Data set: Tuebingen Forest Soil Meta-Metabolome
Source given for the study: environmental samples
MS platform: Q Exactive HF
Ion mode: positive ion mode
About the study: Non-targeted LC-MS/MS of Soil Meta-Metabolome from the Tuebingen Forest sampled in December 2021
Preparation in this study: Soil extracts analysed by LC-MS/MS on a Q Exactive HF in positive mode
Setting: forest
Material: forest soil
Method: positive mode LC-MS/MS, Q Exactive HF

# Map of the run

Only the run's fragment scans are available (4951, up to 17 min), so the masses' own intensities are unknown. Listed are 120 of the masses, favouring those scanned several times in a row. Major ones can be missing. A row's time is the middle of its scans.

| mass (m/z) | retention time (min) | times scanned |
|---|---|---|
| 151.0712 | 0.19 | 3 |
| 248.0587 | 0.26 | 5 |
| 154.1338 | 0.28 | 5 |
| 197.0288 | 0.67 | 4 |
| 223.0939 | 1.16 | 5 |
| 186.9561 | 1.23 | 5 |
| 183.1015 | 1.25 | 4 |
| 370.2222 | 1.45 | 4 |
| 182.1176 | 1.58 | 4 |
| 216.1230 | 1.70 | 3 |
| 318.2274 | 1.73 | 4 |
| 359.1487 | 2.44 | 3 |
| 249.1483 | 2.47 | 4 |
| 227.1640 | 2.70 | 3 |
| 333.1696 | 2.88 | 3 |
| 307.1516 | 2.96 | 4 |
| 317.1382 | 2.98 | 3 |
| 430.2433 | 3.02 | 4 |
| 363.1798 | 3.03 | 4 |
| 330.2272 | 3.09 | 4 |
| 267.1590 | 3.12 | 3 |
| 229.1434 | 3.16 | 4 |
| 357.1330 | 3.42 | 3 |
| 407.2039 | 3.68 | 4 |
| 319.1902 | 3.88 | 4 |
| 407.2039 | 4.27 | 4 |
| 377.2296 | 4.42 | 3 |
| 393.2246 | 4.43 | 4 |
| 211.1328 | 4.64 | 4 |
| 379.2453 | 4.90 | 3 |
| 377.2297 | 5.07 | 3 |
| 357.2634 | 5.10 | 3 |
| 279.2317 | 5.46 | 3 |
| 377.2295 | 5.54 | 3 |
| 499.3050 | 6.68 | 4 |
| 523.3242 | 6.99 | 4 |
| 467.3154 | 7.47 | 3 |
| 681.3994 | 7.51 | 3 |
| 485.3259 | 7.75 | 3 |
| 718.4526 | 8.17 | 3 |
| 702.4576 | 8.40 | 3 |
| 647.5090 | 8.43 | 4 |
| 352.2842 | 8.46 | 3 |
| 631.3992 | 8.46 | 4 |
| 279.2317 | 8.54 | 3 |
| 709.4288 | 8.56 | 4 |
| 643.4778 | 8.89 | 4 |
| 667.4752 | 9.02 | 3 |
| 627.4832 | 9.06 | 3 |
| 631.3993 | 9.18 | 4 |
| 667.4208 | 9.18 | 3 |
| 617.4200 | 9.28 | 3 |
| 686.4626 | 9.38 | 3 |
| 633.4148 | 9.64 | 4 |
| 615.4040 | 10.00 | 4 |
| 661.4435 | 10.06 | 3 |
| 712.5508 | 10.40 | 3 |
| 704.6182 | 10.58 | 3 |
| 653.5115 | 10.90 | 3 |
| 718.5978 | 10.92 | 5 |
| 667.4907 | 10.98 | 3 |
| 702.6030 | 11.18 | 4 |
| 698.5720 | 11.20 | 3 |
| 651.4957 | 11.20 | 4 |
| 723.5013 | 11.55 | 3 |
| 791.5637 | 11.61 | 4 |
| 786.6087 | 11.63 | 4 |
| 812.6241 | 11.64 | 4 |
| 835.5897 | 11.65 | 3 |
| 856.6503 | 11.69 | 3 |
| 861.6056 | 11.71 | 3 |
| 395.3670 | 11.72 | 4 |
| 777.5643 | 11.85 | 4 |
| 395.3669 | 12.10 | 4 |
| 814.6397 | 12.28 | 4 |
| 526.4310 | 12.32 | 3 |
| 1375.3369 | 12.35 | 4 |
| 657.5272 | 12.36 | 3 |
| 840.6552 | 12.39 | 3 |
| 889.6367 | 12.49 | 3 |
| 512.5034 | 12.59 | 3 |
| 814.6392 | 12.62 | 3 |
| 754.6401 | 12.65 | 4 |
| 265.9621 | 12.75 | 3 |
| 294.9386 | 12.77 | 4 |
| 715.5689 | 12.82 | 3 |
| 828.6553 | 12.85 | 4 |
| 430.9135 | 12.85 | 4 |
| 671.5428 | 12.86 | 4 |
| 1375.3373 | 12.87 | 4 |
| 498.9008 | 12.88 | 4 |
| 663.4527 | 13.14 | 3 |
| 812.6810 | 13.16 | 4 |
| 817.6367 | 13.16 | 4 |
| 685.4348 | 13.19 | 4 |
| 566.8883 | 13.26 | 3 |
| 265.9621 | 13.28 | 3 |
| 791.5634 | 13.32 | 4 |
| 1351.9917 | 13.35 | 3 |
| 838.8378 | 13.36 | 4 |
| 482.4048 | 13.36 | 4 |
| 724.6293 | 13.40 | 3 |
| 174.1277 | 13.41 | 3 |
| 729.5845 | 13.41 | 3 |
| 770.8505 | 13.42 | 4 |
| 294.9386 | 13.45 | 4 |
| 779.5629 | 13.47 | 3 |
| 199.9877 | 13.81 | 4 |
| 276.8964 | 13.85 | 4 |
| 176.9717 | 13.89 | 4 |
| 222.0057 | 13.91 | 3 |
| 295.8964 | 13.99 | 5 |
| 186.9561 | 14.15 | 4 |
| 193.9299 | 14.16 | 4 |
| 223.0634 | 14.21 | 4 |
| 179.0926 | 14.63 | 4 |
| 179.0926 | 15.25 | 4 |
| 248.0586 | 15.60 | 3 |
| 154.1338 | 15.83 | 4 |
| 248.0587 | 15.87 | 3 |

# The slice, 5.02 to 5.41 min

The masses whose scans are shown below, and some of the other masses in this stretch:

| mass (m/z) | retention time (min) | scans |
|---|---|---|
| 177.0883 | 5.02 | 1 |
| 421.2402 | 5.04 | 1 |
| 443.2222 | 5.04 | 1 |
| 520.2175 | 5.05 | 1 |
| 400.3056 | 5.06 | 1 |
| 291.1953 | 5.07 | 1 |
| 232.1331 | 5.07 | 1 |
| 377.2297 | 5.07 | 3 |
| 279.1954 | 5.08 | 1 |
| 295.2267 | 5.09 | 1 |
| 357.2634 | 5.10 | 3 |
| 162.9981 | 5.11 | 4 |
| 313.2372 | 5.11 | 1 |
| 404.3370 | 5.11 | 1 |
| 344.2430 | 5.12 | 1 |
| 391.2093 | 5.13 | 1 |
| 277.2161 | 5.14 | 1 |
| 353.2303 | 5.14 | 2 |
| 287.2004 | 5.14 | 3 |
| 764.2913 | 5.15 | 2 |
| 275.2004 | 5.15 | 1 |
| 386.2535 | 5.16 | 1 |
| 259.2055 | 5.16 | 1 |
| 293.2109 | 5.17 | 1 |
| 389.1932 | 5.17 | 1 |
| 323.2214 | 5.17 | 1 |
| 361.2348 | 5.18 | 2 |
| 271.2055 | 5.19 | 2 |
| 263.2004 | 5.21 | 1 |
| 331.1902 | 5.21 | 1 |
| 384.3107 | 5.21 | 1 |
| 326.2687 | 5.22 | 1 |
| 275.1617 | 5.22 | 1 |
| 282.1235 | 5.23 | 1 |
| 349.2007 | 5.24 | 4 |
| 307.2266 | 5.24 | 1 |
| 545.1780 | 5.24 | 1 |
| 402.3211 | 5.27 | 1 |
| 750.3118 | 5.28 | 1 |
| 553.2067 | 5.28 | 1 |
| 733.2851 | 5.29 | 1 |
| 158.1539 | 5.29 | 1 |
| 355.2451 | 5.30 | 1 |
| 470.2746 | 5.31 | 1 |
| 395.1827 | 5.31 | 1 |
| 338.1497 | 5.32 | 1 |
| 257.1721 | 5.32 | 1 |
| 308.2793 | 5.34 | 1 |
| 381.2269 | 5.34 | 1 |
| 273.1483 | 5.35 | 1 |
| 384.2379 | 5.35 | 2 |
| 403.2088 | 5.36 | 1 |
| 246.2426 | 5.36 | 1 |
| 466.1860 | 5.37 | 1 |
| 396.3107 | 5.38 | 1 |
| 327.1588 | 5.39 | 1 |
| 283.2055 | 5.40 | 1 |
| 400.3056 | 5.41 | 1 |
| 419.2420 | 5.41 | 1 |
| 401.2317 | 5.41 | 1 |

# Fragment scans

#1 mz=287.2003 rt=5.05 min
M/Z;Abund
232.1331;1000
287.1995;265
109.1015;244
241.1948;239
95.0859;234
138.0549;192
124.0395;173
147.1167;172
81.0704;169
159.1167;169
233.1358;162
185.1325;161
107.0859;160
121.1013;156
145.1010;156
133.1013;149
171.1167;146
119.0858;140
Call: The ion is C19H27O2+. Confidence 0.98.
Peaks: 81.0704 = C6H9+; 95.0859 = C7H11+; 107.0859 = C8H11+; 109.1015 = C8H13+; 119.0858 = C9H11+; 185.1325 = C14H17+; 241.1948 = C18H25+ loss of CH2O2; 287.1995 = precursor

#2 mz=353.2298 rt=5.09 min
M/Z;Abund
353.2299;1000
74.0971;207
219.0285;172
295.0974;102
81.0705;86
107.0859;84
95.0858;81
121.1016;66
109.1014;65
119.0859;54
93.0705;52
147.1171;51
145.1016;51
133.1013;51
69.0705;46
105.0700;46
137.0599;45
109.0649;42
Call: Ion formula probably C18H34NaO5+. This ion alone may not settle the call. Confidence 0.50.
Peaks: 69.0705 = C5H9+; 81.0705 = C6H9+; 93.0705 = C7H9+; 95.0858 = C7H11+; 105.0700 = C8H9+; 107.0859 = C8H11+; 109.0649 = C7H9O+; 109.1014 = C8H13+; 119.0859 = C9H11+; 137.0599 = C8H9O2+; 353.2299 = precursor

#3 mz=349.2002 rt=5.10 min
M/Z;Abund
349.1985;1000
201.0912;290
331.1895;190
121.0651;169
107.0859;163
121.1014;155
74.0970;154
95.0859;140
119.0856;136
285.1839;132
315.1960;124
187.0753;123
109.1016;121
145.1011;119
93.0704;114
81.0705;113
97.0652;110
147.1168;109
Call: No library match. Formula: undetermined. Losses from the precursor: H2O to 331.1895, CH2O2 + H2O to 285.1839. Fragments with one fitting formula: 121.0651 C8H9O+, 119.0856 C9H11+, 109.1016 C8H13+, 107.0859 C8H11+, 97.0652 C6H9O+, 95.0859 C7H11+, 93.0704 C7H9+, 74.0970 C4H12N+.

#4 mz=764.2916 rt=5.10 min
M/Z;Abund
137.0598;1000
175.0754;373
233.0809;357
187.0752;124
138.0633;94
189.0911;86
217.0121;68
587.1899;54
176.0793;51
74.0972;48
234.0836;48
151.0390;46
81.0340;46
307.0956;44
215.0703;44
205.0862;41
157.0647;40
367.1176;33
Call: [M+NH4]+ of C40H42O14; a weak lead is Bis-5,5-nortrachelogenin, COc1cc(CC2(O)C(=O)OCC2Cc2cc(OC)c(O)c(-c3cc(CC4COC(=O)C4(O)Cc4ccc(O)c(OC)c4)cc(OC)c3O)c2)ccc1O or something close to it. Confidence 0.52.
Peaks: 81.0340 = C5H5O+; 137.0598 = C8H9O2+; 151.0390 = C8H7O3+; 157.0647 = C11H9O+; 175.0754 = C11H11O2+; 187.0752 = C12H11O2+; 189.0911 = C12H13O2+; 205.0862 = C12H13O3+; 215.0703 = C13H11O3+; 233.0809 = C13H13O4+

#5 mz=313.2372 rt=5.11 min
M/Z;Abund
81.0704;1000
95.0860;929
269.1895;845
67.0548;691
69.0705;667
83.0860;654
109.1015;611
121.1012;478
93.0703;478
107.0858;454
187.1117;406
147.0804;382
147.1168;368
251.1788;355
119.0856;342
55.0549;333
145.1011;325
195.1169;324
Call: C18H33O4+; most likely C18H32O4 as [M+H]+. No structure assigned. Confidence 0.85.
Peaks: 55.0549 = C4H7+; 67.0548 = C5H7+; 69.0705 = C5H9+; 81.0704 = C6H9+; 83.0860 = C6H11+; 93.0703 = C7H9+; 95.0860 = C7H11+; 107.0858 = C8H11+; 109.1015 = C8H13+; 119.0856 = C9H11+; 147.0804 = C10H11O+

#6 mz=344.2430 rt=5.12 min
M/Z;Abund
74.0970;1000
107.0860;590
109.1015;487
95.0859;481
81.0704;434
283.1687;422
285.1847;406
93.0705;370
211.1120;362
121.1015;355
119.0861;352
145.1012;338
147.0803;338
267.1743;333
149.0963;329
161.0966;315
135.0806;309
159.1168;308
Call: Ion formula probably C18H34NO5+. Confidence 0.83.
Peaks: 74.0970 = C4H12N+; 81.0704 = C6H9+; 93.0705 = C7H9+; 95.0859 = C7H11+; 107.0860 = C8H11+; 109.1015 = C8H13+; 119.0861 = C9H11+; 135.0806 = C9H11O+; 147.0803 = C10H11O+; 161.0966 = C11H13O+

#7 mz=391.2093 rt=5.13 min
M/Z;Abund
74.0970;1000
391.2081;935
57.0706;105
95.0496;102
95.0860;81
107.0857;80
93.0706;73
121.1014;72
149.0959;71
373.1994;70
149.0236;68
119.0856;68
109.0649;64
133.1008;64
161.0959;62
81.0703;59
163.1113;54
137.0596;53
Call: C20H32NaO6+; most likely C20H32O6 as [M+Na]+. No structure assigned.

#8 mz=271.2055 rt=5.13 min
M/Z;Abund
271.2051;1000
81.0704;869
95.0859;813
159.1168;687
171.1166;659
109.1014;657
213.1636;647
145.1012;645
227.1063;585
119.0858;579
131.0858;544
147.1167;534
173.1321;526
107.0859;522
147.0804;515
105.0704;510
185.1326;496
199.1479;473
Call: The ion is C19H27O+. Confidence 1.00.
Peaks: 81.0704 = C6H9+; 95.0859 = C7H11+; 105.0704 = C8H9+; 107.0859 = C8H11+; 109.1014 = C8H13+; 119.0858 = C9H11+; 147.0804 = C10H11O+; 185.1326 = C14H17+ loss of C5H10O; 199.1479 = C15H19+ loss of C4H8O; 213.1636 = C16H21+ loss of C3H6O; 271.2051 = precursor

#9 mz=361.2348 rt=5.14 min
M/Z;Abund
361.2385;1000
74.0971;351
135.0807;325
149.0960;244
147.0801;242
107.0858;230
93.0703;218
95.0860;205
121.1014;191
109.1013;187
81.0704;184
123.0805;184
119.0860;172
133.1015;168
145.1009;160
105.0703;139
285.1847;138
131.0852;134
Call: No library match. Formula: undetermined. Fragments with one fitting formula: 135.0807 C9H11O+, 123.0805 C8H11O+, 119.0860 C9H11+, 109.1013 C8H13+, 107.0858 C8H11+, 105.0703 C8H9+, 95.0860 C7H11+, 93.0703 C7H9+, 81.0704 C6H9+.

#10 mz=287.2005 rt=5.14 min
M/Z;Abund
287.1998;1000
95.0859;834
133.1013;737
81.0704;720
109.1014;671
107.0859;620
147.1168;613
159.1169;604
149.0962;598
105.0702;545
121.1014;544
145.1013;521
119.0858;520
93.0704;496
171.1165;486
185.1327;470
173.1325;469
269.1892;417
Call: The ion is C19H27O2+. Confidence 1.00.
Peaks: 81.0704 = C6H9+; 93.0704 = C7H9+; 95.0859 = C7H11+; 105.0702 = C8H9+; 107.0859 = C8H11+; 109.1014 = C8H13+; 119.0858 = C9H11+; 185.1327 = C14H17+; 287.1998 = precursor

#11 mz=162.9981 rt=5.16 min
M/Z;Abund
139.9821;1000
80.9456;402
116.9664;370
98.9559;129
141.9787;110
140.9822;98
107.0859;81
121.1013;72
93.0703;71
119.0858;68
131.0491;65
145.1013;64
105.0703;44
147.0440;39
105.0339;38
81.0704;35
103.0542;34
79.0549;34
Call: Reads as inorganic or metal-containing ion. Confidence 0.80.

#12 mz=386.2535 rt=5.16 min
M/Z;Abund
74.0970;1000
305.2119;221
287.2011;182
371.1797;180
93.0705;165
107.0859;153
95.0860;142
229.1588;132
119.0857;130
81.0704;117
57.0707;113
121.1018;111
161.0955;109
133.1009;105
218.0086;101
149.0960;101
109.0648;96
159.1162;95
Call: Comes out with scan 7, and the two masses fit one molecule, C20H32O6, as [M+Na]+ there and [M+NH4]+ here. The ion is then C20H36NO6+.
Peaks: 57.0707 = C4H9+; 81.0704 = C6H9+; 93.0705 = C7H9+; 95.0860 = C7H11+; 107.0859 = C8H11+; 109.0648 = C7H9O+; 119.0857 = C9H11+; 161.0955 = C11H13O+; 287.2011 = C19H27O2+; 305.2119 = C19H29O3+

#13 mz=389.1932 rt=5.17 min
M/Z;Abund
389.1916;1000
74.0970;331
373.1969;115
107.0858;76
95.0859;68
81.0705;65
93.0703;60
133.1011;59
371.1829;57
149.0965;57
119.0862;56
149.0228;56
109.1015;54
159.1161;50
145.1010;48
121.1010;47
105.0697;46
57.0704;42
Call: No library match. Formula: undetermined. Losses from the precursor: H2O to 371.1829. Fragments with one fitting formula: 109.1015 C8H13+, 107.0858 C8H11+, 105.0697 C8H9+, 95.0859 C7H11+, 93.0703 C7H9+, 57.0704 C4H9+.

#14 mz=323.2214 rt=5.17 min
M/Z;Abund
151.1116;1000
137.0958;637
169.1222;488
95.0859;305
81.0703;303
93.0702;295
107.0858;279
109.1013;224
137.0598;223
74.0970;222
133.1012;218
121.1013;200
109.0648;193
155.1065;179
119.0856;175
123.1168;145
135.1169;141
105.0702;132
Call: The ion is C19H31O4+. Confidence 0.93.
Peaks: 81.0703 = C6H9+; 93.0702 = C7H9+; 95.0859 = C7H11+; 105.0702 = C8H9+; 107.0858 = C8H11+; 109.0648 = C7H9O+; 109.1013 = C8H13+; 119.0856 = C9H11+; 137.0598 = C8H9O2+; 137.0958 = C9H13O+; 151.1116 = C10H15O+; 155.1065 = C9H15O2+; 169.1222 = C10H17O2+

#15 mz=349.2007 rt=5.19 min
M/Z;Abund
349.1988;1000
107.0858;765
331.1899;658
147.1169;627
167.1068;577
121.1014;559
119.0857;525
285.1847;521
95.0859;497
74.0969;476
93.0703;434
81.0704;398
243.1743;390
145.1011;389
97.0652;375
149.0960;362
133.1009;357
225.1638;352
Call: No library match. Formula: undetermined. Losses from the precursor: H2O to 331.1899, CH2O2 + H2O to 285.1847. Fragments with one fitting formula: 167.1068 C10H15O2+, 119.0857 C9H11+, 107.0858 C8H11+, 97.0652 C6H9O+, 95.0859 C7H11+, 93.0703 C7H9+, 81.0704 C6H9+, 74.0969 C4H12N+.

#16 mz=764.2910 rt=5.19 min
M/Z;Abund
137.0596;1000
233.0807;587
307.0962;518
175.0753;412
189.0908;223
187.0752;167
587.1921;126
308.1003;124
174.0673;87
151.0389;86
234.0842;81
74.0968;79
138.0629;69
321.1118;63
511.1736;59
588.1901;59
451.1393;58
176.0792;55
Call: [M+NH4]+ of C40H42O14; a weak lead is Bis-5,5-nortrachelogenin, COc1cc(CC2(O)C(=O)OCC2Cc2cc(OC)c(O)c(-c3cc(CC4COC(=O)C4(O)Cc4ccc(O)c(OC)c4)cc(OC)c3O)c2)ccc1O or something close to it. Confidence 0.52.
Peaks: 137.0596 = C8H9O2+; 151.0389 = C8H7O3+; 175.0753 = C11H11O2+; 187.0752 = C12H11O2+; 189.0908 = C12H13O2+; 233.0807 = C13H13O4+; 307.0962 = C19H15O4+; 321.1118 = C20H17O4+; 451.1393 = C25H23O8+; 587.1921 = C33H31O10+

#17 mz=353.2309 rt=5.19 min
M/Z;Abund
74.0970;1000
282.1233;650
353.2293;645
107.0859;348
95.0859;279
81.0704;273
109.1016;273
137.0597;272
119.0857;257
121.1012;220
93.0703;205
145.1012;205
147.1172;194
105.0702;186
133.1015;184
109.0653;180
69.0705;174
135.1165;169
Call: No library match. Formula: undetermined. Fragments with one fitting formula: 119.0857 C9H11+, 109.1016 C8H13+, 109.0653 C7H9O+, 107.0859 C8H11+, 105.0702 C8H9+, 95.0859 C7H11+, 93.0703 C7H9+, 81.0704 C6H9+, 74.0970 C4H12N+.

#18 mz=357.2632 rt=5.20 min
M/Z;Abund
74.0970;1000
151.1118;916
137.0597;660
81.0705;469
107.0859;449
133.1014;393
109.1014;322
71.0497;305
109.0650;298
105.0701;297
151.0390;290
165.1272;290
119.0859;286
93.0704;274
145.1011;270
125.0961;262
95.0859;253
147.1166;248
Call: C20H37O5+; most likely C20H36O5 as [M+H]+. No structure assigned. Confidence 0.90.
Peaks: 71.0497 = C4H7O+; 81.0705 = C6H9+; 93.0704 = C7H9+; 95.0859 = C7H11+; 105.0701 = C8H9+; 107.0859 = C8H11+; 109.0650 = C7H9O+; 109.1014 = C8H13+; 119.0859 = C9H11+; 125.0961 = C8H13O+; 137.0597 = C8H9O2+; 151.0390 = C8H7O3+; 151.1118 = C10H15O+; 165.1272 = C11H17O+

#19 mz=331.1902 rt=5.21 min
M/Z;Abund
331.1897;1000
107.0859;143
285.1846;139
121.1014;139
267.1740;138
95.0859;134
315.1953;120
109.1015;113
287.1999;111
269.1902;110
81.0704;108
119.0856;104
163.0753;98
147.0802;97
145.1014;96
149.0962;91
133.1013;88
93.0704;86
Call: The ion is C20H27O4+. Confidence 0.99.
Peaks: 81.0704 = C6H9+; 93.0704 = C7H9+; 95.0859 = C7H11+; 107.0859 = C8H11+; 109.1015 = C8H13+; 119.0856 = C9H11+; 147.0802 = C10H11O+; 163.0753 = C10H11O2+; 267.1740 = C19H23O+ loss of CH2O2 + H2O; 269.1902 = C19H25O+ loss of CH2O3; 285.1846 = C19H25O2+ loss of CH2O2; 331.1897 = precursor

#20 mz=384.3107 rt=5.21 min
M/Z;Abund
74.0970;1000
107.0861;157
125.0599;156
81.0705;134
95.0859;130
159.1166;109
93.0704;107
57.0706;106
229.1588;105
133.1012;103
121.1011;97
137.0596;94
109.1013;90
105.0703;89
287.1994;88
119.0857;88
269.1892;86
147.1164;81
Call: Ion formula probably C22H42NO4+. Confidence 0.84.
Peaks: 57.0706 = C4H9+; 74.0970 = C4H12N+; 81.0705 = C6H9+; 93.0704 = C7H9+; 95.0859 = C7H11+; 105.0703 = C8H9+; 107.0861 = C8H11+; 109.1013 = C8H13+; 119.0857 = C9H11+; 125.0599 = C7H9O2+; 137.0596 = C8H9O2+

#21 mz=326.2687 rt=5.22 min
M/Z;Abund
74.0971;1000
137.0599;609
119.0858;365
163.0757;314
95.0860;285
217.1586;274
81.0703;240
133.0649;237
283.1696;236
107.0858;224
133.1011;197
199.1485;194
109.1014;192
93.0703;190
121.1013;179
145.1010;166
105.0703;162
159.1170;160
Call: Ion formula probably C19H36NO3+. Confidence 0.61.
Peaks: 74.0971 = C4H12N+; 81.0703 = C6H9+; 93.0703 = C7H9+; 95.0860 = C7H11+; 105.0703 = C8H9+; 107.0858 = C8H11+; 109.1014 = C8H13+; 119.0858 = C9H11+; 133.0649 = C9H9O+; 137.0599 = C8H9O2+; 163.0757 = C10H11O2+

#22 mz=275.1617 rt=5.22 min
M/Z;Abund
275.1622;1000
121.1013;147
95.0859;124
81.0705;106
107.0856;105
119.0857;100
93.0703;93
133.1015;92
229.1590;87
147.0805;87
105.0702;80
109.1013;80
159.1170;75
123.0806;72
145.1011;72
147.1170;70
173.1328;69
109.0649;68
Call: Ion formula probably C15H24NaO3+. This ion alone may not settle the call. Confidence 0.50.
Peaks: 81.0705 = C6H9+; 93.0703 = C7H9+; 95.0859 = C7H11+; 105.0702 = C8H9+; 107.0856 = C8H11+; 109.0649 = C7H9O+; 109.1013 = C8H13+; 119.0857 = C9H11+; 123.0806 = C8H11O+; 147.0805 = C10H11O+; 275.1622 = precursor

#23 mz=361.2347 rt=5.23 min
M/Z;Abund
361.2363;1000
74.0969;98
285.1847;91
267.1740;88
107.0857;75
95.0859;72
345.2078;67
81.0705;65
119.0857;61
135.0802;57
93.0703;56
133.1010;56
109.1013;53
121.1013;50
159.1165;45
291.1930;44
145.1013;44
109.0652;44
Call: Ion formula probably C20H34NaO4+. A better scan would help confirm this. Confidence 0.83.
Peaks: 81.0705 = C6H9+; 93.0703 = C7H9+; 95.0859 = C7H11+; 107.0857 = C8H11+; 109.0652 = C7H9O+; 109.1013 = C8H13+; 119.0857 = C9H11+; 135.0802 = C9H11O+; 291.1930 = C16H28NaO3+ loss of C4H6O; 361.2363 = precursor

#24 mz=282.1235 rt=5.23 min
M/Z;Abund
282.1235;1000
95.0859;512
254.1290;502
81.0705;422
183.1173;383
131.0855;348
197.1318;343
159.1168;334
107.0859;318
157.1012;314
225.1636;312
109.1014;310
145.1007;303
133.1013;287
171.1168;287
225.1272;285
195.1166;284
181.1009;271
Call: Ion formula probably C16H16N3O2+. Confidence 0.59.
Peaks: 81.0705 = C6H9+; 95.0859 = C7H11+; 107.0859 = C8H11+; 181.1009 = C14H13+; 183.1173 = C14H15+ loss of C2HN3O2; 195.1166 = C15H15+ loss of CHN3O2; 225.1272 = C14H15N3+•; 254.1290 = C15H16N3O+ loss of CO; 282.1235 = precursor

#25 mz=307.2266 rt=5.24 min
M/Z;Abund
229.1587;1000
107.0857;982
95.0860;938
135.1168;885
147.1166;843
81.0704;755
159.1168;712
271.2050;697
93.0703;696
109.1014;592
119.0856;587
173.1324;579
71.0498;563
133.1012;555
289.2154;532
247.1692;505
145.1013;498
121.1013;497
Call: C19H31O3+; most likely C19H30O3 as [M+H]+. No structure assigned. Confidence 0.85.
Possible structures for C19H30O3 [M+H]+ (probability): Oxandrolone, CC12COC(=O)CC1CCC1C2CCC2(C)C1CCC2(C)O (0.46); C=C1CCC2C(CO)(CCC3C(C)(C(=O)O)CCCC23C)C1 (0.07); CC12CCC(=O)OC1CCC1C2CCC2(C)C1CCC2(C)O (0.07); CC12CCC3C(CCC4CC5(O)CCC43CO5)C1CCC2O (0.04); CC1CCC2C(=C1CO)CCC1C(C)(C(=O)O)CCCC21C (0.03); not listed (0.33)
Peaks: 71.0498 = C4H7O+; 81.0704 = C6H9+; 93.0703 = C7H9+; 95.0860 = C7H11+; 107.0857 = C8H11+; 109.1014 = C8H13+; 119.0856 = C9H11+; 229.1587 = C16H21O+; 247.1692 = C16H23O2+ loss of C3H8O; 271.2050 = C19H27O+ loss of 2 H2O

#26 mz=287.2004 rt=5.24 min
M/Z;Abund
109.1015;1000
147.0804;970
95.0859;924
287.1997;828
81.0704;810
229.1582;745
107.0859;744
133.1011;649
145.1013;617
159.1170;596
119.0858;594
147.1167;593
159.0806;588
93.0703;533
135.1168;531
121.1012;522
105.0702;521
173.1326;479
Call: The ion is C19H27O2+. Confidence 1.00.
Peaks: 81.0704 = C6H9+; 93.0703 = C7H9+; 95.0859 = C7H11+; 105.0702 = C8H9+; 107.0859 = C8H11+; 109.1015 = C8H13+; 119.0858 = C9H11+; 147.0804 = C10H11O+; 159.0806 = C11H11O+; 229.1582 = C16H21O+ loss of C3H6O; 287.1997 = precursor

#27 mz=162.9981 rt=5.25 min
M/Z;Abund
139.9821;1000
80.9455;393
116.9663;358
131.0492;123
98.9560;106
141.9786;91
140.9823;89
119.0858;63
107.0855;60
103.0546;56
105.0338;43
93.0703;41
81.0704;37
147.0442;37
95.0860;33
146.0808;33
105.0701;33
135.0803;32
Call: Reads as inorganic or metal-containing ion. Confidence 0.80.

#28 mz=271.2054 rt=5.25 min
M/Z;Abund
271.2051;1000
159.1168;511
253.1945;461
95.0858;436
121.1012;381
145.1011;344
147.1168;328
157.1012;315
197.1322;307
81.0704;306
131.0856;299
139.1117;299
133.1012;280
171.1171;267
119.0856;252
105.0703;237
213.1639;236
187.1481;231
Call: The ion is C19H27O+. Confidence 1.00.
Peaks: 81.0704 = C6H9+; 95.0858 = C7H11+; 105.0703 = C8H9+; 119.0856 = C9H11+; 139.1117 = C9H15O+; 187.1481 = C14H19+ loss of C5H8O; 197.1322 = C15H17+ loss of C4H10O; 213.1639 = C16H21+ loss of C3H6O; 253.1945 = C19H25+ loss of H2O; 271.2051 = precursor

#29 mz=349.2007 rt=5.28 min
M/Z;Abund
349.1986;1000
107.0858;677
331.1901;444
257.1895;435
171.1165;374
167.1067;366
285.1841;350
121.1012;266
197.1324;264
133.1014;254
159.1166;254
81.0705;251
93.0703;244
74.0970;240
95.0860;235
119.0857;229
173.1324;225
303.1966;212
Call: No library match. Formula: undetermined. Losses from the precursor: H2O to 331.1901, CH2O2 to 303.1966, CH2O2 + H2O to 285.1841. Fragments with one fitting formula: 119.0857 C9H11+, 107.0858 C8H11+, 95.0860 C7H11+, 93.0703 C7H9+, 74.0970 C4H12N+.

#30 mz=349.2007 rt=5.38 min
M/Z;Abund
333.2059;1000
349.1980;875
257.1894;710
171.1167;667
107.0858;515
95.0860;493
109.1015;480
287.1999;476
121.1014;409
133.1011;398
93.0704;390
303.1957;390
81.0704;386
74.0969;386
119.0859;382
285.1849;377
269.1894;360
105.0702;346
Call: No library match. Formula: undetermined. Losses from the precursor: CH2O2 to 303.1957, CH2O2 + H2O to 285.1849. Fragments with one fitting formula: 119.0859 C9H11+, 109.1015 C8H13+, 107.0858 C8H11+, 105.0702 C8H9+, 95.0860 C7H11+, 93.0704 C7H9+, 81.0704 C6H9+, 74.0969 C4H12N+.

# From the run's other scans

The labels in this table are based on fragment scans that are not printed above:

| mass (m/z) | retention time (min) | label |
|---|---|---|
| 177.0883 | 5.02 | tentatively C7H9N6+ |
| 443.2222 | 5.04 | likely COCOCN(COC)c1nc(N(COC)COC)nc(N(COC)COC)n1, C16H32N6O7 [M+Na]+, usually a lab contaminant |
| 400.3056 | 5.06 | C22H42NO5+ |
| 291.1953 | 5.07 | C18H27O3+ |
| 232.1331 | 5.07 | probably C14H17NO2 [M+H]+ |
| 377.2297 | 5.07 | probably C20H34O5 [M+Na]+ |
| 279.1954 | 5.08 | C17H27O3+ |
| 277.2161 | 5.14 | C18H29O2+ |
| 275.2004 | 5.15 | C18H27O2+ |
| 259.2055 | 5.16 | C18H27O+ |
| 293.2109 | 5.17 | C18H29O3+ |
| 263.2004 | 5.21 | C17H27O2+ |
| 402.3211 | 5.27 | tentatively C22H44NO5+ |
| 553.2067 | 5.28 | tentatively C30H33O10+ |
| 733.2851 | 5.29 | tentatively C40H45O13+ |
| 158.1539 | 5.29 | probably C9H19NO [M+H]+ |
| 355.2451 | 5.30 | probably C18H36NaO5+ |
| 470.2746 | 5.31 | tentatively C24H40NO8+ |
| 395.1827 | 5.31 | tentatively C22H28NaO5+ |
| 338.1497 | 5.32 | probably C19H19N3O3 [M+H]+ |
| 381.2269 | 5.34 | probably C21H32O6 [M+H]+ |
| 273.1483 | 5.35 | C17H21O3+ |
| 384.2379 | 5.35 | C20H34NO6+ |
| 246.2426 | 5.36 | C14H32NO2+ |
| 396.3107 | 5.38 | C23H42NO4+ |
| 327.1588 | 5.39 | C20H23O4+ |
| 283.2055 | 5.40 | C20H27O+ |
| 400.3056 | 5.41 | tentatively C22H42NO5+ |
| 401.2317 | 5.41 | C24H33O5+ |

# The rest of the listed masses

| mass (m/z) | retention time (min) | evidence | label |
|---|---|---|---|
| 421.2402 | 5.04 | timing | probably [M+H]+ of the molecule that gives 443.2222 (likely COCOCN(COC)c1nc(N(COC)COC)nc(N(COC)COC)n1), usually a lab contaminant |
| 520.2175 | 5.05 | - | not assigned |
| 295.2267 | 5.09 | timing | probably [M+H-H2O]+ of the molecule that gives 313.2372 (C18H32O4) |
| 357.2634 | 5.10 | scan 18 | probably C20H36O5 [M+H]+ |
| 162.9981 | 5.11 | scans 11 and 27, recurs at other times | probably an inorganic or metal-containing ion (perhaps background, or a peak's tail) |
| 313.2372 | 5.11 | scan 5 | probably C18H32O4 [M+H]+ |
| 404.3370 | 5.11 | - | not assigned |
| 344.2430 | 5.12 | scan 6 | tentatively C18H34NO5+ |
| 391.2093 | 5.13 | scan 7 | probably C20H32O6 [M+Na]+ |
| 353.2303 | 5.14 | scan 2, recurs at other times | tentatively C18H34NaO5+ (perhaps background, or a peak's tail) |
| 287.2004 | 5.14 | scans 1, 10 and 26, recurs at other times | C19H27O2+ (perhaps background, or a peak's tail) |
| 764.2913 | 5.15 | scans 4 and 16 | tentatively Bis-5,5-nortrachelogenin or an isomer, C40H42O14 [M+NH4]+ |
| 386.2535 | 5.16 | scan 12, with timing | probably [M+NH4]+ of the molecule that gives 391.2093 (C20H32O6) |
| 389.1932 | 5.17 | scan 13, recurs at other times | not assigned (perhaps background, or a peak's tail) |
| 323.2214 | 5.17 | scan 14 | C19H31O4+ |
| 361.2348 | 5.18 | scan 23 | tentatively C20H34NaO4+ |
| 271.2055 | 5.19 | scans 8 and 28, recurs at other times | C19H27O+ (perhaps background, or a peak's tail) |
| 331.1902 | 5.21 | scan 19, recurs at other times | C20H27O4+ (perhaps background, or a peak's tail) |
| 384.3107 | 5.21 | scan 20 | tentatively C22H42NO4+ |
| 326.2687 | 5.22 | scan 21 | tentatively C19H36NO3+ |
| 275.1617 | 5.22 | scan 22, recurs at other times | tentatively C15H24NaO3+ (perhaps background, or a peak's tail) |
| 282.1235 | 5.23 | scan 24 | tentatively C16H16N3O2+ |
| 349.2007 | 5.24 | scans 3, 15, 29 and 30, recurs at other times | not assigned (perhaps background, or a peak's tail) |
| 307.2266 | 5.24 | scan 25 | probably C19H30O3 [M+H]+ |
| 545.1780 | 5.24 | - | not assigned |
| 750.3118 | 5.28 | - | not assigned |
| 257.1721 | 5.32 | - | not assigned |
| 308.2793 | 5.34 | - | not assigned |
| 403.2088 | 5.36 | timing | probably [M+Na]+ of the molecule that gives 381.2269 (C21H32O6) |
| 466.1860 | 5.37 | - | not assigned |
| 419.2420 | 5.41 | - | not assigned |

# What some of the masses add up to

- At 5.04 min, 2 masses probably come from one molecule, likely COCOCN(COC)c1nc(N(COC)COC)nc(N(COC)COC)n1 (C16H32N6O7), usually a lab contaminant: 443.2222 [M+Na]+ and 421.2402 [M+H]+.
- At 5.11 min, 2 masses probably come from one molecule, C18H32O4: 313.2372 [M+H]+ and 295.2267 [M+H-H2O]+.
- At 5.13 min, 2 masses probably come from one molecule, C20H32O6: 391.2093 [M+Na]+ and 386.2535 [M+NH4]+.
- At 5.34 min, 2 masses probably come from one molecule, C21H32O6: 381.2269 [M+H]+ and 403.2088 [M+Na]+.